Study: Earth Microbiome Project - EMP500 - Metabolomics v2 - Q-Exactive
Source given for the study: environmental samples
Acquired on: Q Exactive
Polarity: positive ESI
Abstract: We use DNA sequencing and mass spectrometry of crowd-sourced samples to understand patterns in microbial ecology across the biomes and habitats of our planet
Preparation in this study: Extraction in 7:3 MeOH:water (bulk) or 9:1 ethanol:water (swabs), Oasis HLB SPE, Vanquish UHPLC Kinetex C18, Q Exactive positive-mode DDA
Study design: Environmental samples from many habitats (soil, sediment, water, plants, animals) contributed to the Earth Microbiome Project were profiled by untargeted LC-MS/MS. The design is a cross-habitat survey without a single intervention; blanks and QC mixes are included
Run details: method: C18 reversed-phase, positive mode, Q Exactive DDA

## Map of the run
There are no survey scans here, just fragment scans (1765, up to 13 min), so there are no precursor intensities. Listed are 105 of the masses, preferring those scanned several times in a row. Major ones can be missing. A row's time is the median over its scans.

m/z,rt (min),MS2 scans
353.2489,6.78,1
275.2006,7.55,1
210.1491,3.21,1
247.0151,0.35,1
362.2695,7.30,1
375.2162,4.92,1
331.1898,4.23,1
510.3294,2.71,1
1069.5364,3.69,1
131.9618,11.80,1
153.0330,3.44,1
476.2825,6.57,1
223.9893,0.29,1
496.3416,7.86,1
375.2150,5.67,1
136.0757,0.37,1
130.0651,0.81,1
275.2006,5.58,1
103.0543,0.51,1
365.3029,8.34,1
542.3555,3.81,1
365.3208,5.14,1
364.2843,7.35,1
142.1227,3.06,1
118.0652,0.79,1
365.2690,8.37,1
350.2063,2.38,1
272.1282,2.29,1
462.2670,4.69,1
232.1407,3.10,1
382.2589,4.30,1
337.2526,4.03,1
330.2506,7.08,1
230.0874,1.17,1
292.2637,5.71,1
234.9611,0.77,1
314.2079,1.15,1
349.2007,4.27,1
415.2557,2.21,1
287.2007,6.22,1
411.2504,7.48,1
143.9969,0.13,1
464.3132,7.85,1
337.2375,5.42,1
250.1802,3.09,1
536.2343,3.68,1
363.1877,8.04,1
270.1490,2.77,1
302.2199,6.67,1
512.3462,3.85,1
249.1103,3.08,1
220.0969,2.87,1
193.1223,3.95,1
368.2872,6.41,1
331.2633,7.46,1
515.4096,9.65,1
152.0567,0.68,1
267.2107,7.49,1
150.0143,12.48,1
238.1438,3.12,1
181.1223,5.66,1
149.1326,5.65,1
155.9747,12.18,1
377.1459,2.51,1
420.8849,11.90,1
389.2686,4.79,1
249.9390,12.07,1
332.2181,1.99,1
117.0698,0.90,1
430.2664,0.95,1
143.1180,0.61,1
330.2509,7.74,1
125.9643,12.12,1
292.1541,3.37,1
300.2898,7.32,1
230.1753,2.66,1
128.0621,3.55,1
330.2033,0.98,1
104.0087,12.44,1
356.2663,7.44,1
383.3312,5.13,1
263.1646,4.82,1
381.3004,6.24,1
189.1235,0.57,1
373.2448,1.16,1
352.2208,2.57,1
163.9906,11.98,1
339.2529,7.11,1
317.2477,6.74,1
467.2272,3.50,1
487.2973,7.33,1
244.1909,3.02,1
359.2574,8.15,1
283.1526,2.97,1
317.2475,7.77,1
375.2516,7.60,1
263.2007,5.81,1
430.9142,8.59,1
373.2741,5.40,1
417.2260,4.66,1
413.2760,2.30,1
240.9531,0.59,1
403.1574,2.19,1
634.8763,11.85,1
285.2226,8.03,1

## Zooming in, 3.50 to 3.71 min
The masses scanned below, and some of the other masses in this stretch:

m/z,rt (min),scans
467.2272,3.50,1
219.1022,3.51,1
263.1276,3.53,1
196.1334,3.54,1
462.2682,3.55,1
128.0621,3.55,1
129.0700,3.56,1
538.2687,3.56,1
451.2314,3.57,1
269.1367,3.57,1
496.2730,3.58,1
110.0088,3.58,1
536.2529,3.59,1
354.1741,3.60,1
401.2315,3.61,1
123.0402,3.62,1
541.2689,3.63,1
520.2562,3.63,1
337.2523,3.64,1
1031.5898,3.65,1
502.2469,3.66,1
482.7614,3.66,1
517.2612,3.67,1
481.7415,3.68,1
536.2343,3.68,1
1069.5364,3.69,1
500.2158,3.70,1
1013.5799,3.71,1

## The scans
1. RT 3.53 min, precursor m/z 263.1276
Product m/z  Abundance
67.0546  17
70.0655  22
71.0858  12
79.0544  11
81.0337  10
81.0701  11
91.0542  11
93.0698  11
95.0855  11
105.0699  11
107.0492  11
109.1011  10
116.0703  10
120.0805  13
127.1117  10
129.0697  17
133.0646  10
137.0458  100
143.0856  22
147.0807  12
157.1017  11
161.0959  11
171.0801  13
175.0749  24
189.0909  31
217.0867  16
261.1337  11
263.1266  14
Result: Neutral losses: C2H6O to 217.0867. Fragments with one fitting formula: 157.1017 C12H13+, 143.0856 C11H11+, 129.0697 C10H9+, 127.1117 C8H15O+, 120.0805 C8H10N+, 116.0703 C5H10NO2+, 109.1011 C8H13+, 107.0492 C7H7O+, 105.0699 C8H9+, 95.0855 C7H11+, 93.0698 C7H9+, 91.0542 C7H7+, 81.0701 C6H9+, 81.0337 C5H5O+, 79.0544 C6H7+, 71.0858 C5H11+, 70.0655 C4H8N+, 67.0546 C5H7+. Often a marker: 70.0655 (proline immonium); isomers are possible. No formula scored well. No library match.

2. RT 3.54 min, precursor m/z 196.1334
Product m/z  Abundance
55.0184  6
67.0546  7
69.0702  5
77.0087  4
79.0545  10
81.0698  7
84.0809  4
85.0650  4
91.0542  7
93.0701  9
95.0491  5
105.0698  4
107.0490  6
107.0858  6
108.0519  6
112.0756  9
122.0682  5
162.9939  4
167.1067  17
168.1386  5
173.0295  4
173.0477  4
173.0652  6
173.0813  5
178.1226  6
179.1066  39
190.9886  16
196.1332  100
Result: Composition C11H18NO2+; not identified further. Confidence 0.97.
Fragment ions: 196.1332 C11H18NO2+ precursor; 179.1066 C11H15O2+ (loss of NH3); 178.1226 C11H16NO+ (loss of H2O); 168.1386 C10H18NO+ (loss of CO); 167.1067 C10H15O2+ (loss of CH3N); 112.0756 C6H10NO+ (loss of C5H8O); 107.0858 C8H11+ (loss of C3H7NO2); 107.0490 C7H7O+ (loss of C4H11NO); 105.0698 C8H9+ (loss of C3H9NO2); 95.0491 C6H7O+; 93.0701 C7H9+; 91.0542 C7H7+; 85.0650 C5H9O+; 84.0809 C5H10N+; 81.0698 C6H9+; 79.0545 C6H7+; 69.0702 C5H9+; 67.0546 C5H7+; 55.0184 C3H3O+

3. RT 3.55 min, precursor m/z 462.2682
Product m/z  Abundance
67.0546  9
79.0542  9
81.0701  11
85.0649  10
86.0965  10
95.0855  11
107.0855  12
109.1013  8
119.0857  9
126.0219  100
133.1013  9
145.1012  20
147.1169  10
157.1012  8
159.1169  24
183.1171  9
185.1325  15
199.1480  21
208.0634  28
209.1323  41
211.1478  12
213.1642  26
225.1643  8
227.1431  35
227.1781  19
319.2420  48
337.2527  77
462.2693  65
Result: Ion formula probably C26H40NO4S+. Confidence 0.64.
Fragment ions: 462.2693 C26H40NO4S+ precursor; 337.2527 C24H33O+; 319.2420 C24H31+; 227.1431 C16H19O+; 225.1643 C17H21+; 213.1642 C16H21+; 211.1478 C16H19+; 209.1323 C16H17+; 208.0634 C7H14NO4S+; 199.1480 C15H19+; 185.1325 C14H17+; 183.1171 C14H15+; 159.1169 C12H15+; 157.1012 C12H13+; 147.1169 C11H15+; 145.1012 C11H13+; 126.0219 C2H8NO3S+; 119.0857 C9H11+; 109.1013 C8H13+; 107.0855 C8H11+; 95.0855 C7H11+; 86.0965 C5H12N+; 85.0649 C5H9O+; 81.0701 C6H9+; 79.0542 C6H7+; 67.0546 C5H7+

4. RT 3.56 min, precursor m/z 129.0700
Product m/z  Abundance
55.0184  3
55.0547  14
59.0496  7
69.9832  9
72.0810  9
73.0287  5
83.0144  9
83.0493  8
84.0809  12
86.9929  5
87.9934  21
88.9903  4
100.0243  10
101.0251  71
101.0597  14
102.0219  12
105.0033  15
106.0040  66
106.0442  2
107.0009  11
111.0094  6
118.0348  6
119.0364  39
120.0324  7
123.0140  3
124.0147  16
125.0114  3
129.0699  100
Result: No formula scored well. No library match.

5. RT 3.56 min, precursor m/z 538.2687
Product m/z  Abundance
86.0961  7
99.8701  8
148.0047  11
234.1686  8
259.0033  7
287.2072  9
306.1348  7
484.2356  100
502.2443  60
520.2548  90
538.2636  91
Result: Neutral losses: 3 H2O to 484.2356. Fragments with one fitting formula: 86.0961 C5H12N+. No formula scored well. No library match.

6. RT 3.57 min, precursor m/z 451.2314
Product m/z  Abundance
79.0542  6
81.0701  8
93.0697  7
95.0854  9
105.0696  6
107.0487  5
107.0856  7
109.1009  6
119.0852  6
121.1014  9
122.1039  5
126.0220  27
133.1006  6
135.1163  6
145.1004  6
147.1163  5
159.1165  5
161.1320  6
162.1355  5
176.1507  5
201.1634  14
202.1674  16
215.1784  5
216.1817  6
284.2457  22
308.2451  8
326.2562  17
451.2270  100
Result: Fragments with one fitting formula: 161.1320 C12H17+, 159.1165 C12H15+, 147.1163 C11H15+, 135.1163 C10H15+, 121.1014 C9H13+, 119.0852 C9H11+, 109.1009 C8H13+, 107.0856 C8H11+, 107.0487 C7H7O+, 105.0696 C8H9+, 95.0854 C7H11+, 93.0697 C7H9+, 81.0701 C6H9+, 79.0542 C6H7+. No formula scored well. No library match.

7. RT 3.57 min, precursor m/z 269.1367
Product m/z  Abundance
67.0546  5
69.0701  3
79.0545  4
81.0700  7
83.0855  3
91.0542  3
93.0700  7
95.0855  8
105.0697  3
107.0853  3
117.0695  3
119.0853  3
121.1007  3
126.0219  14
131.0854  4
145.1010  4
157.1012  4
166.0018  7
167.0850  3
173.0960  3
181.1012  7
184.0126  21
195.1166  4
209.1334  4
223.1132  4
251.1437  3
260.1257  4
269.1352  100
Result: Fragments with one fitting formula: 157.1012 C12H13+, 145.1010 C11H13+, 121.1007 C9H13+, 119.0853 C9H11+, 117.0695 C9H9+, 107.0853 C8H11+, 105.0697 C8H9+, 95.0855 C7H11+, 93.0700 C7H9+, 91.0542 C7H7+, 83.0855 C6H11+, 81.0700 C6H9+, 79.0545 C6H7+, 69.0701 C5H9+, 67.0546 C5H7+. No formula scored well. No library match.

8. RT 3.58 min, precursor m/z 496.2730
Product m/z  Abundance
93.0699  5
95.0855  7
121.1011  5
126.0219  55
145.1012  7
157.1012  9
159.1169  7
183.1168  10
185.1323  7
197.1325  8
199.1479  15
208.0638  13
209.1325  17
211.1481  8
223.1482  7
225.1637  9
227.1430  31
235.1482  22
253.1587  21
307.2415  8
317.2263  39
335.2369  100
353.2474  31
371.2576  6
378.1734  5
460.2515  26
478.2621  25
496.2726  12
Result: Composition C26H42NO6S+; not identified further. Confidence 1.00.
Fragment ions: 496.2726 C26H42NO6S+ precursor; 478.2621 C26H40NO5S+ (loss of H2O); 460.2515 C26H38NO4S+ (loss of 2 H2O); 378.1734 C20H28NO4S+; 371.2576 C24H35O3+; 353.2474 C24H33O2+; 335.2369 C24H31O+; 317.2263 C24H29+; 307.2415 C23H31+; 253.1587 C18H21O+; 235.1482 C18H19+; 227.1430 C16H19O+; 225.1637 C17H21+; 223.1482 C17H19+; 211.1481 C16H19+; 209.1325 C16H17+; 208.0638 C7H14NO4S+; 199.1479 C15H19+; 197.1325 C15H17+; 185.1323 C14H17+; 183.1168 C14H15+; 159.1169 C12H15+; 157.1012 C12H13+; 145.1012 C11H13+; 126.0219 C2H8NO3S+; 121.1011 C9H13+; 95.0855 C7H11+; 93.0699 C7H9+

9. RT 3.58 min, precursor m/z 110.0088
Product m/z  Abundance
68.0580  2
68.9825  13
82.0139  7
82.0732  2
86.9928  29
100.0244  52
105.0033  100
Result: Reads as magnesium adduct ion (MgC3H4NO2+). Confidence 0.97.

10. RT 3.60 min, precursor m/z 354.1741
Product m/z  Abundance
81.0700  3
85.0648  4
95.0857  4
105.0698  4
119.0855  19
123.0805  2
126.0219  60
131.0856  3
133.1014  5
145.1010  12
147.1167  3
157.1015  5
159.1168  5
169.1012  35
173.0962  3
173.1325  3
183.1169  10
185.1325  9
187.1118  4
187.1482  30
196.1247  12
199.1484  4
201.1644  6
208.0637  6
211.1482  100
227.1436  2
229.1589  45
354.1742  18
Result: Formula candidates: C18H28NO4S+, score 0.67. Top candidate: [M+H]+ of C18H27NO4S. Under C18H28NO4S+: assigned ions: 229.1589 C16H21O+, 211.1482 C16H19+, 208.0637 C7H14NO4S+, 201.1644 C15H21+, 187.1482 C14H19+, 185.1325 C14H17+, 183.1169 C14H15+, 169.1012 C13H13+, 159.1168 C12H15+, 157.1015 C12H13+, 145.1010 C11H13+, 126.0219 C2H8NO3S+, 119.0855 C9H11+, 95.0857 C7H11+. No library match. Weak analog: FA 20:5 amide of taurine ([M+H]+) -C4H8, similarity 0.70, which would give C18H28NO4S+.

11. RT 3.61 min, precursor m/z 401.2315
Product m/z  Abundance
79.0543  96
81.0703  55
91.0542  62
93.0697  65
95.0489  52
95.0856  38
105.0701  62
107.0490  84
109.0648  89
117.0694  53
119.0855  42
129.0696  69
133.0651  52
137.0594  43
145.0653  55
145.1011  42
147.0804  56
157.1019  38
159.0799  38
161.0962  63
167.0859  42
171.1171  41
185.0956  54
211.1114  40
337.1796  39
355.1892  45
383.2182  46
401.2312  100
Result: Composition C24H33O5+; not identified further. Confidence 0.99.
Fragment ions: 401.2312 C24H33O5+ precursor; 355.1892 C22H27O4+ (loss of C2H6O); 337.1796 C22H25O3+; 211.1114 C15H15O+; 185.0956 C13H13O+; 171.1171 C13H15+; 167.0859 C13H11+; 161.0962 C11H13O+; 159.0799 C11H11O+; 157.1019 C12H13+; 147.0804 C10H11O+; 145.1011 C11H13+; 145.0653 C10H9O+; 137.0594 C8H9O2+; 133.0651 C9H9O+; 129.0696 C10H9+; 119.0855 C9H11+; 117.0694 C9H9+; 109.0648 C7H9O+; 107.0490 C7H7O+; 105.0701 C8H9+; 95.0856 C7H11+; 95.0489 C6H7O+; 93.0697 C7H9+; 91.0542 C7H7+; 81.0703 C6H9+; 79.0543 C6H7+

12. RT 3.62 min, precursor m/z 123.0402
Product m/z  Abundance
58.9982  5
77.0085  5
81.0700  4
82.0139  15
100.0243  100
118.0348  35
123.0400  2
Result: Reads as magnesium adduct ion (MgC4H7N2O+). Confidence 0.92.

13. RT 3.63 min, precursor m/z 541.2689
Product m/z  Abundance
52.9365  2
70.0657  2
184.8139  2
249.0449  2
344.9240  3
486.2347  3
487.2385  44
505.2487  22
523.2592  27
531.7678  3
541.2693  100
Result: Neutral losses: H2O to 523.2592, 2 H2O to 505.2487. Formula candidates: C33H37N2O5+, score 0.35; C25H41N4O7S+, score 0.09. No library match.

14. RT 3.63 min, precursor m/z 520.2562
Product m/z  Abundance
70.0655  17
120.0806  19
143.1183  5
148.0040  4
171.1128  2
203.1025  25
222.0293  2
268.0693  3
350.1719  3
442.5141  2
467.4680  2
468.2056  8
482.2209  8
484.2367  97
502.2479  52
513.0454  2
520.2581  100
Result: Fragments with one fitting formula: 143.1183 C7H15N2O+, 120.0806 C8H10N+, 70.0655 C4H8N+. Often a marker: 120.0806 (phenylalanine immonium), 70.0655 (proline immonium); isomers are possible. No formula scored well. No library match.

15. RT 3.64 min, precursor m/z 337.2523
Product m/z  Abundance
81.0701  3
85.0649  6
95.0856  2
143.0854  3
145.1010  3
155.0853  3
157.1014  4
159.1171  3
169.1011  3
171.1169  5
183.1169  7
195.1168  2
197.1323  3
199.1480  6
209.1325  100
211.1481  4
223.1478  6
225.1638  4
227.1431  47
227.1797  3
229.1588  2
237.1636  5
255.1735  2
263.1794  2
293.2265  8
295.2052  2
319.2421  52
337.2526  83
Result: Ion formula probably C24H33O+. Confidence 0.84.
Fragment ions: 337.2526 C24H33O+ precursor; 319.2421 C24H31+ (loss of H2O); 293.2265 C22H29+ (loss of C2H4O); 237.1636 C18H21+; 227.1431 C16H19O+; 223.1478 C17H19+; 211.1481 C16H19+; 209.1325 C16H17+; 199.1480 C15H19+; 183.1169 C14H15+; 171.1169 C13H15+; 85.0649 C5H9O+

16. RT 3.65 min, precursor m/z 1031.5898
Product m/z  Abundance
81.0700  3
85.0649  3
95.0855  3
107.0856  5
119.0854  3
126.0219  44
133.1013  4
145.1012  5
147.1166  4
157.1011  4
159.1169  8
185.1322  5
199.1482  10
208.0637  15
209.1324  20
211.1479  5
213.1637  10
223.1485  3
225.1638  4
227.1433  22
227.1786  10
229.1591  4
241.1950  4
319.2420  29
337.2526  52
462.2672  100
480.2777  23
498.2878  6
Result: Composition C52H91N2O14S2+; not identified further. Confidence 1.00. Likely class: Steroids and steroid derivatives.
Fragment ions: 498.2878 C26H44NO6S+; 480.2777 C26H42NO5S+; 462.2672 C26H40NO4S+; 241.1950 C18H25+; 227.1786 C17H23+; 227.1433 C16H19O+; 225.1638 C17H21+; 213.1637 C16H21+; 211.1479 C16H19+; 208.0637 C7H14NO4S+; 199.1482 C15H19+; 185.1322 C14H17+; 159.1169 C12H15+; 157.1011 C12H13+; 145.1012 C11H13+; 126.0219 C2H8NO3S+; 107.0856 C8H11+

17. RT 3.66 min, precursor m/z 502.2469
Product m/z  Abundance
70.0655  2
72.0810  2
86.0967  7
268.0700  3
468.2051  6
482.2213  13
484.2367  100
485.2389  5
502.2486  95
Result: Neutral losses: H2O to 484.2367. Fragments with one fitting formula: 86.0967 C5H12N+. Formula candidates: C27H37ClN3O4+, score 0.26. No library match.

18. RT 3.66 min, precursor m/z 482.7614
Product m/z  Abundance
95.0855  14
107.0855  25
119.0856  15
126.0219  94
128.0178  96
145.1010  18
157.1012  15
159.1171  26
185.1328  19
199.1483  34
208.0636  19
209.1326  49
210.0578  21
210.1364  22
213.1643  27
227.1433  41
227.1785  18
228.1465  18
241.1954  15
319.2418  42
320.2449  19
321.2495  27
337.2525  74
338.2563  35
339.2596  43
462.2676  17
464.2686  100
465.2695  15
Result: Fragments with one fitting formula: 159.1171 C12H15+, 157.1012 C12H13+, 145.1010 C11H13+, 119.0856 C9H11+, 107.0855 C8H11+, 95.0855 C7H11+. No formula scored well. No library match.

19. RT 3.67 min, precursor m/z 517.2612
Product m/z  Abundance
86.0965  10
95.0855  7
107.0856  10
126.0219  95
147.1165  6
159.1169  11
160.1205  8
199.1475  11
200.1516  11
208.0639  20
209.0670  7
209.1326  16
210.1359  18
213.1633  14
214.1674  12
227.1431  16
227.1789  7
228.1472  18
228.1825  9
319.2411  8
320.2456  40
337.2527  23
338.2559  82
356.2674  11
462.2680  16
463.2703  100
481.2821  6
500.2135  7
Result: Ion formula probably C21H37N6O9+. This spectrum alone may not be enough to confirm it. Confidence 0.66.
Fragment ions: 338.2559 C17H32N5O2+; 228.1825 C10H22N5O+; 227.1789 C17H23+; 227.1431 C16H19O+; 213.1633 C16H21+; 209.1326 C16H17+; 208.0639 C13H8N2O+•; 199.1475 C15H19+; 159.1169 C12H15+; 147.1165 C11H15+; 107.0856 C8H11+; 95.0855 C7H11+; 86.0965 C5H12N+

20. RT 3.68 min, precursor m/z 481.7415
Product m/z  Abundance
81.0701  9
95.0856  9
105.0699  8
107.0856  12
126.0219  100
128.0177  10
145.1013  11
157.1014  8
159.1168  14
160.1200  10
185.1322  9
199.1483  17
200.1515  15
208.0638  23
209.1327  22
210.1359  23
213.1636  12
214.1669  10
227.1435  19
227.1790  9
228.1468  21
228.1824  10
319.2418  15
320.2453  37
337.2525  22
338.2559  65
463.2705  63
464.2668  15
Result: Fragments with one fitting formula: 159.1168 C12H15+, 157.1014 C12H13+, 145.1013 C11H13+, 107.0856 C8H11+, 105.0699 C8H9+, 95.0856 C7H11+, 81.0701 C6H9+. No formula scored well. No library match.

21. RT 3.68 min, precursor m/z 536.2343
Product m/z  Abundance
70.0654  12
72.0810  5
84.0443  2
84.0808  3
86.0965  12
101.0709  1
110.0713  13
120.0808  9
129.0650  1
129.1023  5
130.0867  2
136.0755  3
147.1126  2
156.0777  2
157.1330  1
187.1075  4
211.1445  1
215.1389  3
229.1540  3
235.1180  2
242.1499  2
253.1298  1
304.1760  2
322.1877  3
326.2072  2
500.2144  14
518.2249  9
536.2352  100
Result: Neutral losses: H2O to 518.2249. Fragments with one fitting formula: 147.1126 C6H15N2O2+, 136.0755 C8H10NO+, 130.0867 C6H12NO2+, 129.1023 C6H13N2O+, 120.0808 C8H10N+, 110.0713 C5H8N3+, 101.0709 C4H9N2O+, 86.0965 C5H12N+, 84.0808 C5H10N+, 84.0443 C4H6NO+, 72.0810 C4H10N+, 70.0654 C4H8N+. Often a marker: 136.0755 (tyrosine immonium), 120.0808 (phenylalanine immonium), 110.0713 (histidine immonium); isomers are possible. Formula candidates: C24H34N5O9+, score 0.11. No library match.

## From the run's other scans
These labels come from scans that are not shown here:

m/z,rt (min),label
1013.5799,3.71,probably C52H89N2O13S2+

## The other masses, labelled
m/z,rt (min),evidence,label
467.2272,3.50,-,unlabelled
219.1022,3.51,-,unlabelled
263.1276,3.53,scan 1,unlabelled
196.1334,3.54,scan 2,C11H18NO2+
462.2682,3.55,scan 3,tentatively C26H40NO4S+
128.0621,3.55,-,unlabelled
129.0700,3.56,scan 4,unlabelled
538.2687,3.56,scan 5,unlabelled
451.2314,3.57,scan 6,unlabelled
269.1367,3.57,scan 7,unlabelled
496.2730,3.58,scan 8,C26H42NO6S+
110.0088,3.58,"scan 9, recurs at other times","probably a magnesium adduct ion (perhaps background, or a peak's tail)"
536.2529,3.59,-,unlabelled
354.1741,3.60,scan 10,unlabelled
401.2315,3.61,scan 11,C24H33O5+
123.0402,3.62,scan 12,probably a magnesium adduct ion
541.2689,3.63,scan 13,unlabelled
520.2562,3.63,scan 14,unlabelled
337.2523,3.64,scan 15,tentatively C24H33O+
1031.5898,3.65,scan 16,C52H91N2O14S2+
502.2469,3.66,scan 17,unlabelled
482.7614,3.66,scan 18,unlabelled
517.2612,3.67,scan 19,tentatively C21H37N6O9+
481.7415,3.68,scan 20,unlabelled
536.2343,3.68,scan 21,unlabelled
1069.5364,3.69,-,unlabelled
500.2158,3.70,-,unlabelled